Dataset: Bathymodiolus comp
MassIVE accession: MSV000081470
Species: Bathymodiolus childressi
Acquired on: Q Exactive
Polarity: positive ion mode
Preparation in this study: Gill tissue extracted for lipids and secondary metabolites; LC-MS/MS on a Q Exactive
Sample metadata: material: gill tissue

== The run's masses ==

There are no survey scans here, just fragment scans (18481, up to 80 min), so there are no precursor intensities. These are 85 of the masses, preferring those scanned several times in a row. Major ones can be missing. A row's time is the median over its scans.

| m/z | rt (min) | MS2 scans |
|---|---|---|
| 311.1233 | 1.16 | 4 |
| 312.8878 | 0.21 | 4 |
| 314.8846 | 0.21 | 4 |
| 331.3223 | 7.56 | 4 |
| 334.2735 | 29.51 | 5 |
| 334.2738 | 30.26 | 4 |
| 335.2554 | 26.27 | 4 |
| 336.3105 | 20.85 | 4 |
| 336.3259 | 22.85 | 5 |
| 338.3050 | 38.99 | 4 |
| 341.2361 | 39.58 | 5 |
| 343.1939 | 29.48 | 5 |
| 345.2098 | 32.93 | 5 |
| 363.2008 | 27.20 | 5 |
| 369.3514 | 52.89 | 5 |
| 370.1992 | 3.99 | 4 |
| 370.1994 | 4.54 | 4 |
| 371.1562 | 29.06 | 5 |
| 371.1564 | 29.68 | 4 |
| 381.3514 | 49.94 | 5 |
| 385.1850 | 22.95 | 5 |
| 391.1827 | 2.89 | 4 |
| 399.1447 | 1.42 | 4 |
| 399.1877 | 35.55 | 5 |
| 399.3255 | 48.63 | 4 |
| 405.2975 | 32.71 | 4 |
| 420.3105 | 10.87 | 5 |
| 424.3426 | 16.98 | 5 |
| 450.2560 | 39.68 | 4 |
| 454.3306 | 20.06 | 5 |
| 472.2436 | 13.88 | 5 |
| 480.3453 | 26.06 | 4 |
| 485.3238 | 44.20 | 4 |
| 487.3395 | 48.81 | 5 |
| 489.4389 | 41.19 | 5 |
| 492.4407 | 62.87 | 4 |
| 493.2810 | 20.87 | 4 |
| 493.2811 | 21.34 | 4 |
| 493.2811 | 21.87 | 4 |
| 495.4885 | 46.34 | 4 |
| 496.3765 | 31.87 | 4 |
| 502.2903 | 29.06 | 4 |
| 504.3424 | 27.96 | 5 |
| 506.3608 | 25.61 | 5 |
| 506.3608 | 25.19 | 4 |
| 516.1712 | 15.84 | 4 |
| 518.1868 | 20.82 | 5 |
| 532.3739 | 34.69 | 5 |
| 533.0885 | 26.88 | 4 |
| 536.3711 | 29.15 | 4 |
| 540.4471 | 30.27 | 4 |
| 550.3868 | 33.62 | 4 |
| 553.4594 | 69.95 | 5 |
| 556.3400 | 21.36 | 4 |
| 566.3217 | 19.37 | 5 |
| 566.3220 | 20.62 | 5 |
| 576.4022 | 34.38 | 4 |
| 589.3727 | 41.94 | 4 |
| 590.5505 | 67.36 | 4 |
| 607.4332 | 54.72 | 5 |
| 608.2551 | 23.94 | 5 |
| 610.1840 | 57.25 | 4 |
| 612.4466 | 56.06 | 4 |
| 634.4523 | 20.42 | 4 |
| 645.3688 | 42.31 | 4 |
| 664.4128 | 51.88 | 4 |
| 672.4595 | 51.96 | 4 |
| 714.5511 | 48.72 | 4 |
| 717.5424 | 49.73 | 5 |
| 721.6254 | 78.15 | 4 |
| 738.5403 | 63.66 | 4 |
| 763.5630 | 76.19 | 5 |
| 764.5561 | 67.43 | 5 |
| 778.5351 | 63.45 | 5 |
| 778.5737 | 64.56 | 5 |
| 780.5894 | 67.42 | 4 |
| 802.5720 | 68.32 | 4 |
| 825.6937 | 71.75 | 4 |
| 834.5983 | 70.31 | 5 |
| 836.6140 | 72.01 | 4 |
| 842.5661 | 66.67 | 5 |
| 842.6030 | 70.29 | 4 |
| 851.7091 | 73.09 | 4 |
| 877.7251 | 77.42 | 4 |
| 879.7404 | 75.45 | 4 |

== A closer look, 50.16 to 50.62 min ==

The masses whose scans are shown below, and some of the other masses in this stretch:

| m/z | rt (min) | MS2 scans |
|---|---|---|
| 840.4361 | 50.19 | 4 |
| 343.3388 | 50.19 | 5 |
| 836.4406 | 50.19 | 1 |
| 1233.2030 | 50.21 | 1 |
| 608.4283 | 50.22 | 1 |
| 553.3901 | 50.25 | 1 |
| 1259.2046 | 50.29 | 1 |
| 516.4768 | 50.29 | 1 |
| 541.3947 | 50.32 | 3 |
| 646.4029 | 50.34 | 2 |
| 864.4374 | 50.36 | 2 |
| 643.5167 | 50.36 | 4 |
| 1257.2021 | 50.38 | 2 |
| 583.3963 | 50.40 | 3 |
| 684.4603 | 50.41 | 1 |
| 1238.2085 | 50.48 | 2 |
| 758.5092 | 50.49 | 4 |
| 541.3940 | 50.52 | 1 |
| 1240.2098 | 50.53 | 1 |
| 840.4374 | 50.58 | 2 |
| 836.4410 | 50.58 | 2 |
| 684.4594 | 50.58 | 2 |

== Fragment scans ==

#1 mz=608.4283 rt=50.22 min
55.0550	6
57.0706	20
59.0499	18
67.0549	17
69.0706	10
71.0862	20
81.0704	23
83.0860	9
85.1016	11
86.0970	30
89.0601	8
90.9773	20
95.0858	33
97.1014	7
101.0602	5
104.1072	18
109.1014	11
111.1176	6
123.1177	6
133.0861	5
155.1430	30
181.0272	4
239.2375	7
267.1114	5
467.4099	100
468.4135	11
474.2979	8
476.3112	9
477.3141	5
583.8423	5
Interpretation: Level 3: PE 26:0 | C31H62NO8P | [M+H]+. Only the total of carbons and double bonds is known.
Annotated peaks: 477.3141 C28H46O4P+ | 467.4099 C29H55O4+ | 239.2375 C16H31O+ | 181.0272 C5H10O5P+ | 155.1430 C10H19O+ | 123.1177 C9H15+ | 111.1176 C8H15+ | 109.1014 C8H13+ | 101.0602 C5H9O2+ | 97.1014 C7H13+ | 95.0858 C7H11+ | 85.1016 C6H13+ | 83.0860 C6H11+ | 81.0704 C6H9+ | 71.0862 C5H11+ | 69.0706 C5H9+ | 67.0549 C5H7+ | 59.0499 C3H7O+ | 57.0706 C4H9+ | 55.0550 C4H7+

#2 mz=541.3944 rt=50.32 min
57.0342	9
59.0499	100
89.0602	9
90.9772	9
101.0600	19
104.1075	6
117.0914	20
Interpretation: Likely PPG (9), CC(O)COC(C)COC(C)COC(C)COC(C)COC(C)COC(C)COC(C)COC(C)CO (C27H56O10, [M+H]+). Estimated probability 0.71. Likely class: Organooxygen compounds.
Candidates for C27H56O10 [M+H]+, with the chance of each: PPG (9), CC(O)COC(C)COC(C)COC(C)COC(C)COC(C)COC(C)COC(C)COC(C)CO (0.71) | not listed (0.29)
Annotated peaks: 117.0914 C6H13O2+ | 101.0600 C5H9O2+ | 89.0602 C4H9O2+ from *COC(C)CO | 59.0499 C3H7O+ | 57.0342 C3H5O+

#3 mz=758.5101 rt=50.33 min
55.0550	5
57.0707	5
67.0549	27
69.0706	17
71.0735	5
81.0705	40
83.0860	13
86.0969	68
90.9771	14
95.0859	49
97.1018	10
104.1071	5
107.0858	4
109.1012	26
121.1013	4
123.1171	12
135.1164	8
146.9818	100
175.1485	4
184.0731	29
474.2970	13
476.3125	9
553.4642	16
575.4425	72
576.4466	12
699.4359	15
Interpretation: Ion C42H74NNaO7P+, likely [M+Na]+ of C42H74NO7P; structure open. Estimated probability 0.91.
Annotated peaks: 575.4425 C30H65NaO6P+ | 553.4642 C37H61O3+ | 476.3125 C22H48NNaO6P+ | 474.2970 C22H46NNaO6P+ | 175.1485 C13H19+ | 146.9818 C2H5NaO4P+ | 135.1164 C10H15+ | 123.1171 C9H15+ | 121.1013 C9H13+ | 109.1012 C8H13+ | 107.0858 C8H11+ | 104.1071 C5H14NO+ | 97.1018 C7H13+ | 95.0859 C7H11+ | 86.0969 C5H12N+ | 83.0860 C6H11+ | 81.0705 C6H9+ | 69.0706 C5H9+ | 67.0549 C5H7+ | 57.0707 C4H9+ | 55.0550 C4H7+

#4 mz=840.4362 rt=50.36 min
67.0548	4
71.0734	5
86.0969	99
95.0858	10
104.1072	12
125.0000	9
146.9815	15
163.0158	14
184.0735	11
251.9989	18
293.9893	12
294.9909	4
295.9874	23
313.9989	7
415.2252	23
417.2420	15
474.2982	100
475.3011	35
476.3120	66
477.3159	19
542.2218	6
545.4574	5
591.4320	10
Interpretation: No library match. No confident formula. Fragments with one fitting formula: 104.1072 C5H14NO+, 95.0858 C7H11+, 86.0969 C5H12N+.

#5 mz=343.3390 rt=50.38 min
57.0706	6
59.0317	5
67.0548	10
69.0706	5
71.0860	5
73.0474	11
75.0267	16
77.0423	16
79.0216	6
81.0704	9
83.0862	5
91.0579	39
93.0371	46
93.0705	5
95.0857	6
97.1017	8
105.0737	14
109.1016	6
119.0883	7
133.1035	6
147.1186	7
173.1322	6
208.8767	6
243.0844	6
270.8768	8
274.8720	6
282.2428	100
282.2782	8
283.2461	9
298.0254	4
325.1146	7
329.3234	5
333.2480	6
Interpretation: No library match. No confident formula. Fragments with one fitting formula: 109.1016 C8H13+, 97.1017 C7H13+, 95.0857 C7H11+, 83.0862 C6H11+, 81.0704 C6H9+, 71.0860 C5H11+, 67.0548 C5H7+, 57.0706 C4H9+.

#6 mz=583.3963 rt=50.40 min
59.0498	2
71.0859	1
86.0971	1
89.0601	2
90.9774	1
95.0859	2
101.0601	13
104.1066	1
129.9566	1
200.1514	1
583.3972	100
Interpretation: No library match. Formula candidates: C31H55N2O8+ 0.11. Fragments with one fitting formula: 101.0601 C5H9O2+, 95.0859 C7H11+, 89.0601 C4H9O2+, 86.0971 C5H12N+, 71.0859 C5H11+, 59.0498 C3H7O+.

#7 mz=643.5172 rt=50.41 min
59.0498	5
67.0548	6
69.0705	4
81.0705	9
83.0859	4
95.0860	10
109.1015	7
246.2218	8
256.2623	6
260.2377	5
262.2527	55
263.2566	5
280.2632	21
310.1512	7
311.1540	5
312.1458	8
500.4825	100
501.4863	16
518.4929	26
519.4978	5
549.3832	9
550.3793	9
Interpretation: Composition C36H72N2O5P+; not identified further.

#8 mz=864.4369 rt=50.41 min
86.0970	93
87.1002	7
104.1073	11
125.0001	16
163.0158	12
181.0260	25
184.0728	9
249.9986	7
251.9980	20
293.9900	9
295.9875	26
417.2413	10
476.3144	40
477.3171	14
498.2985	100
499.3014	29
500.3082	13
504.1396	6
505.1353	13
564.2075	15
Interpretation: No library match. No confident formula. Fragments with one fitting formula: 104.1073 C5H14NO+, 86.0970 C5H12N+.

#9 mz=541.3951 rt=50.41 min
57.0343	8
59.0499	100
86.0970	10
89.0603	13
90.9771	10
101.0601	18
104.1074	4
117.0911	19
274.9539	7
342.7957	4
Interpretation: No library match. No confident formula. Fragments with one fitting formula: 117.0911 C6H13O2+, 101.0601 C5H9O2+, 89.0603 C4H9O2+, 86.0970 C5H12N+.

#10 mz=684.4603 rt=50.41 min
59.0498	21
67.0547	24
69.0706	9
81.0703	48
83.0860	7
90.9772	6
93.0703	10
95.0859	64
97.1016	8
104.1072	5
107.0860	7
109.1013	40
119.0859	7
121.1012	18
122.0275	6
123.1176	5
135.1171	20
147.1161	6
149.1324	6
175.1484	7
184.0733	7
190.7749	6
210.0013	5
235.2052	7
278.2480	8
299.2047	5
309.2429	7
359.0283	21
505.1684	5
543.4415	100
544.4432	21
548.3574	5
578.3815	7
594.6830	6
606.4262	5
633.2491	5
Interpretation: Ion formula probably C37H67NO8P+. Estimated probability 0.83.
Annotated peaks: 543.4415 C35H59O4+ | 309.2429 C19H33O3+ | 278.2480 C18H32NO+ | 184.0733 C5H15NO4P+ | 175.1484 C13H19+ | 149.1324 C11H17+ | 135.1171 C10H15+ | 123.1176 C9H15+ | 121.1012 C9H13+ | 119.0859 C9H11+ | 109.1013 C8H13+ | 107.0860 C8H11+ | 104.1072 C5H14NO+ | 97.1016 C7H13+ | 95.0859 C7H11+ | 93.0703 C7H9+ | 83.0860 C6H11+ | 81.0703 C6H9+ | 69.0706 C5H9+ | 67.0547 C5H7+ | 59.0498 C3H7O+

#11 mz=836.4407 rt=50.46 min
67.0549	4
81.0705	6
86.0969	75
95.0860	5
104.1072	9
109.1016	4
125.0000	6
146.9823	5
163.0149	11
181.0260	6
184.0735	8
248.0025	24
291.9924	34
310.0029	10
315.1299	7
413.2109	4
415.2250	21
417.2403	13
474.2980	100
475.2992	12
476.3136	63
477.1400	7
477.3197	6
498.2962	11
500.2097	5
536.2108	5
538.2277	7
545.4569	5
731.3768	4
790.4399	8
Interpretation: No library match. No confident formula. Fragments with one fitting formula: 104.1072 C5H14NO+, 95.0860 C7H11+, 86.0969 C5H12N+, 81.0705 C6H9+.

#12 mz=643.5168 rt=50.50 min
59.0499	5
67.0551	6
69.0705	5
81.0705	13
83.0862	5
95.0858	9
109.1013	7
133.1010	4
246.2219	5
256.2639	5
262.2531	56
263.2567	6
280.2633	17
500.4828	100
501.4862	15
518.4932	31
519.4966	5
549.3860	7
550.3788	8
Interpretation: Tentatively CCCCCCCCCC=CCCC=CC(O)C(COP(=O)(O)CCN)NC(=O)CCCCCCCCCCCCCCC or a related isomer (C36H71N2O5P, [M+H]+). Estimated probability 0.52. Likely class: Sphingolipids.
Candidates for C36H71N2O5P [M+H]+, with the chance of each: CCCCCCCCCC=CCCC=CC(O)C(COP(=O)(O)CCN)NC(=O)CCCCCCCCCCCCCCC (0.38) | not listed (0.62)
Annotated peaks: 518.4932 C34H64NO2+ | 500.4828 C34H62NO+ | 262.2531 C18H32N+ | 256.2639 C16H34NO+ | 246.2219 C17H28N+ | 133.1010 C10H13+ | 109.1013 C8H13+ | 95.0858 C7H11+ | 83.0862 C6H11+ | 81.0705 C6H9+ | 69.0705 C5H9+ | 67.0551 C5H7+ | 59.0499 C3H7O+

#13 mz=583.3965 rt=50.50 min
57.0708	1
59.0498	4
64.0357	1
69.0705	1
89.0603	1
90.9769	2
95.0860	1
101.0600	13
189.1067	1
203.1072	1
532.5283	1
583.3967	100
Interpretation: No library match. Formula candidates: C34H56NaO6+ 0.10; C31H55N2O8+ 0.09. Fragments with one fitting formula: 101.0600 C5H9O2+, 95.0860 C7H11+, 89.0603 C4H9O2+, 69.0705 C5H9+, 59.0498 C3H7O+.

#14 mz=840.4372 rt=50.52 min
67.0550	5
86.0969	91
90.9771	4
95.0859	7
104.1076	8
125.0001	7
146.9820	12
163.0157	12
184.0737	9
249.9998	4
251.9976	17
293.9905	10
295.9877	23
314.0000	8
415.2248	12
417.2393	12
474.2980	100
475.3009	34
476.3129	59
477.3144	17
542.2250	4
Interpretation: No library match. No confident formula. Fragments with one fitting formula: 104.1076 C5H14NO+, 95.0859 C7H11+, 86.0969 C5H12N+.

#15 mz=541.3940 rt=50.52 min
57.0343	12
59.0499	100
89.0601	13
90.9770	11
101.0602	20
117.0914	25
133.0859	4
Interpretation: [M+H]+ of C27H56O10; best candidate, uncertain: PPG (9), CC(O)COC(C)COC(C)COC(C)COC(C)COC(C)COC(C)COC(C)COC(C)CO. Estimated probability 0.62. Likely class: Organooxygen compounds.
Candidates for C27H56O10 [M+H]+, with the chance of each: PPG (9), CC(O)COC(C)COC(C)COC(C)COC(C)COC(C)COC(C)COC(C)COC(C)CO (0.62) | not listed (0.38)
Annotated peaks: 133.0859 C6H13O3+ | 117.0914 C6H13O2+ | 101.0602 C5H9O2+ | 89.0601 C4H9O2+ | 59.0499 C3H7O+ | 57.0343 C3H5O+

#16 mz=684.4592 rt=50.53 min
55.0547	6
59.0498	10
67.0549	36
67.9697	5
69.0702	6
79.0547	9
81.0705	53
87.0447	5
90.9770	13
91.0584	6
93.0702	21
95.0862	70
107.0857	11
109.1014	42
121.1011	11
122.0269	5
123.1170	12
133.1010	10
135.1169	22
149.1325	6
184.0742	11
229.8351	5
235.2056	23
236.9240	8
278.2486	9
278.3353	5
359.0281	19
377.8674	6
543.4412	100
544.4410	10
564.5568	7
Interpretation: Ion formula probably C37H67NO8P+. Estimated probability 0.83.
Annotated peaks: 543.4412 C35H59O4+ | 278.2486 C18H32NO+ | 235.2056 C16H27O+ | 184.0742 C5H15NO4P+ | 149.1325 C11H17+ | 135.1169 C10H15+ | 133.1010 C10H13+ | 123.1170 C9H15+ | 121.1011 C9H13+ | 109.1014 C8H13+ | 107.0857 C8H11+ | 95.0862 C7H11+ | 93.0702 C7H9+ | 87.0447 C4H7O2+ | 81.0705 C6H9+ | 79.0547 C6H7+ | 69.0702 C5H9+ | 67.0549 C5H7+ | 59.0498 C3H7O+ | 55.0547 C4H7+

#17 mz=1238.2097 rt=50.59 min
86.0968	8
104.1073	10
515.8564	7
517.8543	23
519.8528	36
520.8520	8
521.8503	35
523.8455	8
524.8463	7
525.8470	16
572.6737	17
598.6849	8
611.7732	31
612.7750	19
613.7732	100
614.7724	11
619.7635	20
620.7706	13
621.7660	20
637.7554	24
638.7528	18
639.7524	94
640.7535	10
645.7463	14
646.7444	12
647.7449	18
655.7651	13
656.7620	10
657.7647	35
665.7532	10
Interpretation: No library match. No confident formula. Fragments with one fitting formula: 104.1073 C5H14NO+, 86.0968 C5H12N+.

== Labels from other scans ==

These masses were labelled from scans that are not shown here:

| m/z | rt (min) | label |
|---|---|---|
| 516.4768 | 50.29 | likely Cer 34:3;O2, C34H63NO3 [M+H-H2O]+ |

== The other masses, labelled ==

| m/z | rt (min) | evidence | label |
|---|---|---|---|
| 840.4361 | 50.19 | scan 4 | unknown |
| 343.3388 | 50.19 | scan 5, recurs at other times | unknown (perhaps background, or a peak's tail) |
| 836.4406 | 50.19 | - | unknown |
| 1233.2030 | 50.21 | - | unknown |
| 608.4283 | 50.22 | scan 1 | PE 26:0, C31H62NO8P [M+H]+ |
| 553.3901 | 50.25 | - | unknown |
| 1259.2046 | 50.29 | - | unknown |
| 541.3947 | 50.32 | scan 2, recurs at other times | likely PPG (9), C27H56O10 [M+H]+, usually a lab contaminant (perhaps background, or a peak's tail) |
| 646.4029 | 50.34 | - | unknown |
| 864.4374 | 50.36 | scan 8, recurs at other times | unknown (perhaps background, or a peak's tail) |
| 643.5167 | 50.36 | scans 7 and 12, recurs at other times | tentatively CCCCCCCCCC=CCCC=CC(O)C(COP(=O)(O)CCN)NC(=O)CCCCCCCCCCCCCCC or an isomer, C36H71N2O5P [M+H]+ (perhaps background, or a peak's tail) |
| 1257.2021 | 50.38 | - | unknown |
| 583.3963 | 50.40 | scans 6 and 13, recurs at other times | unknown (perhaps background, or a peak's tail) |
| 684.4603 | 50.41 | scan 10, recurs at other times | tentatively C37H67NO8P+ (perhaps background, or a peak's tail) |
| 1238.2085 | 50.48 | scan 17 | unknown |
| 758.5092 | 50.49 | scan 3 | probably C42H74NO7P [M+Na]+ |
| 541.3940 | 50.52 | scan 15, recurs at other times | tentatively PPG (9), C27H56O10 [M+H]+, usually a lab contaminant (perhaps background, or a peak's tail) |
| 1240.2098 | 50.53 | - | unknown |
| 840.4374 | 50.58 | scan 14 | unknown |
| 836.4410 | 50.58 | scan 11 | unknown |
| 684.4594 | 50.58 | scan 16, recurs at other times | tentatively C37H67NO8P+ (perhaps background, or a peak's tail) |